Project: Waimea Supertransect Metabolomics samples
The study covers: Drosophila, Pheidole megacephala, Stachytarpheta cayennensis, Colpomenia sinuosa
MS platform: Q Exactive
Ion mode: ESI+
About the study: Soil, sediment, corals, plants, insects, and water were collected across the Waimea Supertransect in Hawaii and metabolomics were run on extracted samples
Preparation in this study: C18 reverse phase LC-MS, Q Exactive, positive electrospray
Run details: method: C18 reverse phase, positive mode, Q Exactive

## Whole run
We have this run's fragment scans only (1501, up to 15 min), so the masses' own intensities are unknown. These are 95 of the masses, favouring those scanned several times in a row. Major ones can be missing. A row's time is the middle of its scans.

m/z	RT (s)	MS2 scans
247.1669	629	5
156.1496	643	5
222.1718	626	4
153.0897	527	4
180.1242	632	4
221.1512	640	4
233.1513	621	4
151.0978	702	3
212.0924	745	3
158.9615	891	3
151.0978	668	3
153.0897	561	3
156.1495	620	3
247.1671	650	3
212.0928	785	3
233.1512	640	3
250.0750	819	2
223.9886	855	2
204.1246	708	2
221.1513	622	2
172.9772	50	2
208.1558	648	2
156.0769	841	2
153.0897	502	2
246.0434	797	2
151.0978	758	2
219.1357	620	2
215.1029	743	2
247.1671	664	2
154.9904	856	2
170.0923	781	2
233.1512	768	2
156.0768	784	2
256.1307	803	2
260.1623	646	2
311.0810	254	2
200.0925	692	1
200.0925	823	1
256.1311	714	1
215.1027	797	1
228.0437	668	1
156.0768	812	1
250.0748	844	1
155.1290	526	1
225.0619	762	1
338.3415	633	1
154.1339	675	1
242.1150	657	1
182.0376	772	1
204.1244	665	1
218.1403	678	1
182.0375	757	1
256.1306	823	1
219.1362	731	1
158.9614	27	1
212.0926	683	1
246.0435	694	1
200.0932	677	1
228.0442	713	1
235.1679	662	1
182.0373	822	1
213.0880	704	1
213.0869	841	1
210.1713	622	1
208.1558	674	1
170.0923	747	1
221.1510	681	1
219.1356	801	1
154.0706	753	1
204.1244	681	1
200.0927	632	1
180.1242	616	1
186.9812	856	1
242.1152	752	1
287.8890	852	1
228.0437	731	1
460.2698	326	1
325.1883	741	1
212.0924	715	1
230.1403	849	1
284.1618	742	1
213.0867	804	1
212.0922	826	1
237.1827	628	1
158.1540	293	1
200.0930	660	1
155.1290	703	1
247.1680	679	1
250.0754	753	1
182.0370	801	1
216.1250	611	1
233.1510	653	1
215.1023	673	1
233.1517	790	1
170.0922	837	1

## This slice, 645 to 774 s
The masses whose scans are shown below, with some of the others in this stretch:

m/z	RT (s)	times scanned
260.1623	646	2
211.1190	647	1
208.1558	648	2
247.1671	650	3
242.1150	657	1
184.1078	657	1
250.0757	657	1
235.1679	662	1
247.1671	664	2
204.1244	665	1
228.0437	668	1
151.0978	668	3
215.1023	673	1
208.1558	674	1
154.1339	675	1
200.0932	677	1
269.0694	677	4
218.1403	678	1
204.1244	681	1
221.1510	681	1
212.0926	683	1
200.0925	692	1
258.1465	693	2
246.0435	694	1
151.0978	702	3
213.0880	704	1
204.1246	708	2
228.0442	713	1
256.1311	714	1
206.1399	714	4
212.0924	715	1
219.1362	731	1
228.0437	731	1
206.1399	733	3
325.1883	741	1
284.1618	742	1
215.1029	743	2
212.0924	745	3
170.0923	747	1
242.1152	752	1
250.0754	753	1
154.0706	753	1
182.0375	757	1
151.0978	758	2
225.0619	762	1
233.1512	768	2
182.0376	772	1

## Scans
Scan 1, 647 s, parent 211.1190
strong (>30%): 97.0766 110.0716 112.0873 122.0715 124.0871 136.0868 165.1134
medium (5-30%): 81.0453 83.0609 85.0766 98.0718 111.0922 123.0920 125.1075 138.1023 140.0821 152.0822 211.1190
C9H15N4O2+; most likely C9H14N4O2 as [M+H]+. No structure assigned.
Annotated peaks: 81.0453 C4H5N2+; 83.0609 C4H7N2+; 85.0766 C4H9N2+; 97.0766 C5H9N2+; 98.0718 C4H8N3+; 110.0716 C5H8N3+; 111.0922 C6H11N2+; 112.0873 C5H10N3+ (C4H5NO2 lost); 123.0920 C7H11N2+ (C2H4N2O2 lost); 125.1075 C7H13N2+ (C2H2N2O2 lost); 138.1023 C7H12N3+ (C2H3NO2 lost); 140.0821 C6H10N3O+ (C3H5NO lost); 152.0822 C7H10N3O+ (C2H5NO lost); 165.1134 C8H13N4+ (CH2O2 lost); 211.1190 C9H15N4O2+ precursor

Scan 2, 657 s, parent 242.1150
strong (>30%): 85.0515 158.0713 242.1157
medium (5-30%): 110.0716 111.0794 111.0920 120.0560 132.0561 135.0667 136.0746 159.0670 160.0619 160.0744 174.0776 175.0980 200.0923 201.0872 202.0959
Ion formula probably C11H12N7+.
Annotated peaks: 110.0716 C5H8N3+; 120.0560 C6H6N3+; 132.0561 C7H6N3+; 135.0667 C6H7N4+; 158.0713 C9H8N3+ (C2H4N4 lost); 159.0670 C8H7N4+ (C3H5N3 lost); 160.0619 C7H6N5+ (C4H6N2 lost); 174.0776 C8H8N5+ (C3H4N2 lost); 175.0980 C9H11N4+ (C2HN3 lost); 242.1157 C11H12N7+ precursor

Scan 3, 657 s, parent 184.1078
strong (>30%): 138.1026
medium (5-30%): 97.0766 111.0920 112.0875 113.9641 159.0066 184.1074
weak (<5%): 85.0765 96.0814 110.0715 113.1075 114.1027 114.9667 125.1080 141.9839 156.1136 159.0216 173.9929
C8H14N3O2+; most likely C8H13N3O2 as [M+H]+. No structure assigned.
Structure candidates for C8H13N3O2 [M+H]+, most likely first: 2-[2-(1H-imidazol-5-yl)ethylamino]propanoic acid, CC(NCCc1cnc[nH]1)C(=O)O 0.14; 2-(dimethylamino)-3-(1H-imidazol-5-yl)propanoic acid, CN(C)C(Cc1cnc[nH]1)C(=O)O 0.03; 2-(ethylamino)-3-(1H-imidazol-5-yl)propanoic acid, CCNC(Cc1cnc[nH]1)C(=O)O 0.03; something else 0.80
Annotated peaks: 97.0766 C5H9N2+ (C3H5NO2 lost); 111.0920 C6H11N2+ (C2H3NO2 lost); 112.0875 C5H10N3+ (C3H4O2 lost); 113.1075 C6H13N2+ (C2HNO2 lost); 138.1026 C7H12N3+ (CH2O2 lost); 184.1074 C8H14N3O2+ precursor

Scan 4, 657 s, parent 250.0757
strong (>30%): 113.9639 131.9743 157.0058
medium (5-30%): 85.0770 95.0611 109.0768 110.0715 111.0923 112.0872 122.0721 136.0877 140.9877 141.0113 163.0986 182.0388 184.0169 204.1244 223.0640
Probably not a sample metabolite as such: iron adduct ion, FeC9H19N2ONa+.

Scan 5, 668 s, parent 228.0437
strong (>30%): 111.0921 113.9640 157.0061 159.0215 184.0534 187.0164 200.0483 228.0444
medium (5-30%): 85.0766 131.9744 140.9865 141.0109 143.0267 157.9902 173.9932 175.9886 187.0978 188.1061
Probably not a sample metabolite as such: iron adduct ion, FeC7H17O3Na+.

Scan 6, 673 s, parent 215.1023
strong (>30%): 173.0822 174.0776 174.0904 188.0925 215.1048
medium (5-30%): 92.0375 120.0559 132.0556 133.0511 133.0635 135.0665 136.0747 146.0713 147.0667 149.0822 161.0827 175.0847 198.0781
Mass differences fit HCN to 188.0925. Low-mass fragments fit 146.0713 C8H8N3+, 132.0556 C7H6N3+. No formula scored well. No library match.

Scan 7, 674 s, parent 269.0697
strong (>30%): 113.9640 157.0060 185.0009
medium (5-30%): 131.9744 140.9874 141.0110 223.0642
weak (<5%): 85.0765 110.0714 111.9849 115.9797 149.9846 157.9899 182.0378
Probably not a sample metabolite as such: iron adduct ion, FeC9H17N4O2+.

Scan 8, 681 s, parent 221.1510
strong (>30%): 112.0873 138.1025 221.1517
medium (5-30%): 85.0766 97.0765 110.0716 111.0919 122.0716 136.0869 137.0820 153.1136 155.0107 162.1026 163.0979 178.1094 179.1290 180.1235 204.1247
C10H17N6+; most likely C10H16N6 as [M+H]+. No structure assigned.
Annotated peaks: 85.0766 C4H9N2+; 97.0765 C5H9N2+; 110.0716 C5H8N3+; 111.0919 C6H11N2+; 112.0873 C5H10N3+; 137.0820 C6H9N4+ (C4H8N2 lost); 138.1025 C7H12N3+ (C3H5N3 lost); 153.1136 C7H13N4+ (C3H4N2 lost); 162.1026 C9H12N3+ (CH5N3 lost); 163.0979 C8H11N4+ (C2H6N2 lost); 178.1094 C8H12N5+ (C2H5N lost); 179.1290 C9H15N4+ (CH2N2 lost); 204.1247 C10H14N5+ (NH3 lost); 221.1517 C10H17N6+ precursor

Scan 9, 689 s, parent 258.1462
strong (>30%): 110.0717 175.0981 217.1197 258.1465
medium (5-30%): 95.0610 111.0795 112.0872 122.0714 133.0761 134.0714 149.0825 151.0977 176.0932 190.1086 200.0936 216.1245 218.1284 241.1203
Ion formula probably C12H16N7+. This ion alone may not settle the call.
Annotated peaks: 95.0610 C5H7N2+; 110.0717 C5H8N3+; 112.0872 C5H10N3+; 133.0761 C8H9N2+; 149.0825 C7H9N4+; 151.0977 C7H11N4+; 175.0981 C9H11N4+ (C3H5N3 lost); 176.0932 C8H10N5+ (C4H6N2 lost); 190.1086 C9H12N5+ (C3H4N2 lost); 200.0936 C10H10N5+ (C2H6N2 lost); 216.1245 C11H14N5+ (CH2N2 lost); 217.1197 C10H13N6+ (C2H3N lost); 218.1284 C10H14N6+•; 241.1203 C12H13N6+ (NH3 lost); 258.1465 C12H16N7+ precursor

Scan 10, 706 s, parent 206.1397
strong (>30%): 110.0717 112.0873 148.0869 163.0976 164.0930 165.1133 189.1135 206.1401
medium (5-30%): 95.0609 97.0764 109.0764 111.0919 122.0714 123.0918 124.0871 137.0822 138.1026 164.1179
Composition C10H16N5+; not identified further. This scan alone may not settle the call.
Annotated peaks: 95.0609 C5H7N2+; 97.0764 C5H9N2+; 109.0764 C6H9N2+ (C4H7N3 lost); 110.0717 C5H8N3+ (C5H8N2 lost); 111.0919 C6H11N2+ (C4H5N3 lost); 112.0873 C5H10N3+ (C5H6N2 lost); 123.0918 C7H11N2+ (C3H5N3 lost); 137.0822 C6H9N4+ (C4H7N lost); 138.1026 C7H12N3+ (C3H4N2 lost); 148.0869 C8H10N3+ (C2H6N2 lost); 163.0976 C8H11N4+ (C2H5N lost); 164.0930 C7H10N5+ (C3H6 lost); 164.1179 C9H14N3+ (CH2N2 lost); 165.1133 C8H13N4+ (C2H3N lost); 189.1135 C10H13N4+ (NH3 lost); 206.1401 C10H16N5+ precursor

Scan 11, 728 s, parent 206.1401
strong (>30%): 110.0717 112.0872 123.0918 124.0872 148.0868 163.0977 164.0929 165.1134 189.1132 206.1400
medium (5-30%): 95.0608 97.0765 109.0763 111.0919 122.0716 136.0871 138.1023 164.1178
Composition C10H16N5+; not identified further. This scan alone may not settle the call.
Annotated peaks: 95.0608 C5H7N2+; 97.0765 C5H9N2+; 109.0763 C6H9N2+ (C4H7N3 lost); 110.0717 C5H8N3+ (C5H8N2 lost); 111.0919 C6H11N2+ (C4H5N3 lost); 112.0872 C5H10N3+ (C5H6N2 lost); 123.0918 C7H11N2+ (C3H5N3 lost); 138.1023 C7H12N3+ (C3H4N2 lost); 148.0868 C8H10N3+ (C2H6N2 lost); 163.0977 C8H11N4+ (C2H5N lost); 164.0929 C7H10N5+ (C3H6 lost); 164.1178 C9H14N3+ (CH2N2 lost); 165.1134 C8H13N4+ (C2H3N lost); 189.1132 C10H13N4+ (NH3 lost); 206.1400 C10H16N5+ precursor

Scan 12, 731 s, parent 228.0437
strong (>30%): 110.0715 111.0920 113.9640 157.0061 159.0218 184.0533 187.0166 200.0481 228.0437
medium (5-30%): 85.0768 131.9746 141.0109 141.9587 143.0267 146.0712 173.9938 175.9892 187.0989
Probably not a sample metabolite as such: iron adduct ion, FeC7H17O3Na+.

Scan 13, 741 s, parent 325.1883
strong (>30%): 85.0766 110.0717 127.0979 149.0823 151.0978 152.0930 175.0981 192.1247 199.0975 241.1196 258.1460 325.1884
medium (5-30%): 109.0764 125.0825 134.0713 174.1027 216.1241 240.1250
Low-mass fragments fit 174.1027 C10H12N3+, 127.0979 C5H11N4+, 109.0764 C6H9N2+, 85.0766 C4H9N2+. Formula candidates: C15H25N4O4+, score 0.09. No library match.

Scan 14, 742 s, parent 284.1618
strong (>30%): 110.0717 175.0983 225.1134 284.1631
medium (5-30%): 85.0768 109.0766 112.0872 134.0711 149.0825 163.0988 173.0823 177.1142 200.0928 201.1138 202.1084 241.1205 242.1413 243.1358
Low-mass fragments fit 109.0766 C6H9N2+, 85.0768 C4H9N2+. No formula scored well. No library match.

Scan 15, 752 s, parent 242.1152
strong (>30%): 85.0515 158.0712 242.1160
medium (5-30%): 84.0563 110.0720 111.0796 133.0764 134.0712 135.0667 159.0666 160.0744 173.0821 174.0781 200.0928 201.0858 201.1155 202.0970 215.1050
Ion formula probably C11H12N7+.
Annotated peaks: 84.0563 C3H6N3+; 110.0720 C5H8N3+; 133.0764 C8H9N2+; 135.0667 C6H7N4+; 158.0712 C9H8N3+ (C2H4N4 lost); 159.0666 C8H7N4+ (C3H5N3 lost); 173.0821 C9H9N4+ (C2H3N3 lost); 174.0781 C8H8N5+ (C3H4N2 lost); 200.0928 C10H10N5+ (CH2N2 lost); 202.0970 C9H10N6+•; 215.1050 C10H11N6+ (HCN lost); 242.1160 C11H12N7+ precursor

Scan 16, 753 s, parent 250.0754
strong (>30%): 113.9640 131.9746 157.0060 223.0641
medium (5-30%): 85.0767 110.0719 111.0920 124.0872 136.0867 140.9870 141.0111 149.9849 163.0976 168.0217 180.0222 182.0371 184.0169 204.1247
Probably not a sample metabolite as such: iron adduct ion, FeC9H19N2ONa+.

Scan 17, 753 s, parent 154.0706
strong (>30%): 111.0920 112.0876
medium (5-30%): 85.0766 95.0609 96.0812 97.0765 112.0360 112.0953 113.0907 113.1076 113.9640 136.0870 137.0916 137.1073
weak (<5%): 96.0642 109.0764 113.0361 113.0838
Low-mass fragments fit 96.0812 C6H10N+, 85.0766 C4H9N2+. No formula scored well. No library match.

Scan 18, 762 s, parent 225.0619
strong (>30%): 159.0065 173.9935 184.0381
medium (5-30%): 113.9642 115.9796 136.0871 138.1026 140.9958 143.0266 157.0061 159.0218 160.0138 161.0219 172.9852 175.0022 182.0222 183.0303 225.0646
No formula scored well. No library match.

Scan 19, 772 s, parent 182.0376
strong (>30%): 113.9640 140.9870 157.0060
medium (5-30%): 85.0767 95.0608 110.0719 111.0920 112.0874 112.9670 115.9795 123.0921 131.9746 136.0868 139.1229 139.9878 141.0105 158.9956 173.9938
Probably not a sample metabolite as such: iron adduct ion, FeC6H15ONa+.

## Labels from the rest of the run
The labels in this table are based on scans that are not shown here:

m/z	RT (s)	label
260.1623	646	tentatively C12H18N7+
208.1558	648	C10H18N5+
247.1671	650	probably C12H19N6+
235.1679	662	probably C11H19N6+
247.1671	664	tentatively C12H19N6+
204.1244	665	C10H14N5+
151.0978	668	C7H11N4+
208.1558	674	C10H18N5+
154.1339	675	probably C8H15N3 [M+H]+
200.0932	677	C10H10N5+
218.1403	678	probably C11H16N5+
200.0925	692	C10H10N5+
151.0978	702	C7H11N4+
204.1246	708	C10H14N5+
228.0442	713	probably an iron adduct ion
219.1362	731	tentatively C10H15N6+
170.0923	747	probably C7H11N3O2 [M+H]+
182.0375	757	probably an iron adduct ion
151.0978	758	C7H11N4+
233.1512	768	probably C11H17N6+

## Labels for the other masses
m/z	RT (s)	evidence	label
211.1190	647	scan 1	probably C9H14N4O2 [M+H]+
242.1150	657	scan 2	tentatively C11H12N7+
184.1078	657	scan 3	probably C8H13N3O2 [M+H]+
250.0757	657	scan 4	probably an iron adduct ion
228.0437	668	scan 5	probably an iron adduct ion
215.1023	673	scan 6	not assigned
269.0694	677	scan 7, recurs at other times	probably an iron adduct ion (perhaps background, or a peak's tail)
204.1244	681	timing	probably [M+H-NH3]+ of the molecule that gives 221.1510 (C10H16N6)
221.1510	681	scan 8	probably C10H16N6 [M+H]+
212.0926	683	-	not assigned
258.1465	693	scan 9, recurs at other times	tentatively C12H16N7+ (perhaps background, or a peak's tail)
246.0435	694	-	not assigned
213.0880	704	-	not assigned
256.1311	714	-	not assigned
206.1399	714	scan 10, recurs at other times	probably C10H16N5+ (perhaps background, or a peak's tail)
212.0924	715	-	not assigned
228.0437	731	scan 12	probably an iron adduct ion
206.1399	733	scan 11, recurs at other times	probably C10H16N5+ (perhaps background, or a peak's tail)
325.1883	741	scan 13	not assigned
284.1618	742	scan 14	not assigned
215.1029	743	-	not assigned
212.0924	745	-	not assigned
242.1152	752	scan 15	tentatively C11H12N7+
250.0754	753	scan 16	probably an iron adduct ion
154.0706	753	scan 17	not assigned
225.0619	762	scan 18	not assigned
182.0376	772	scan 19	probably an iron adduct ion

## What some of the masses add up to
- At 681 s, 2 masses probably come from one molecule, C10H16N6: 221.1510 [M+H]+ and 204.1244 [M+H-NH3]+.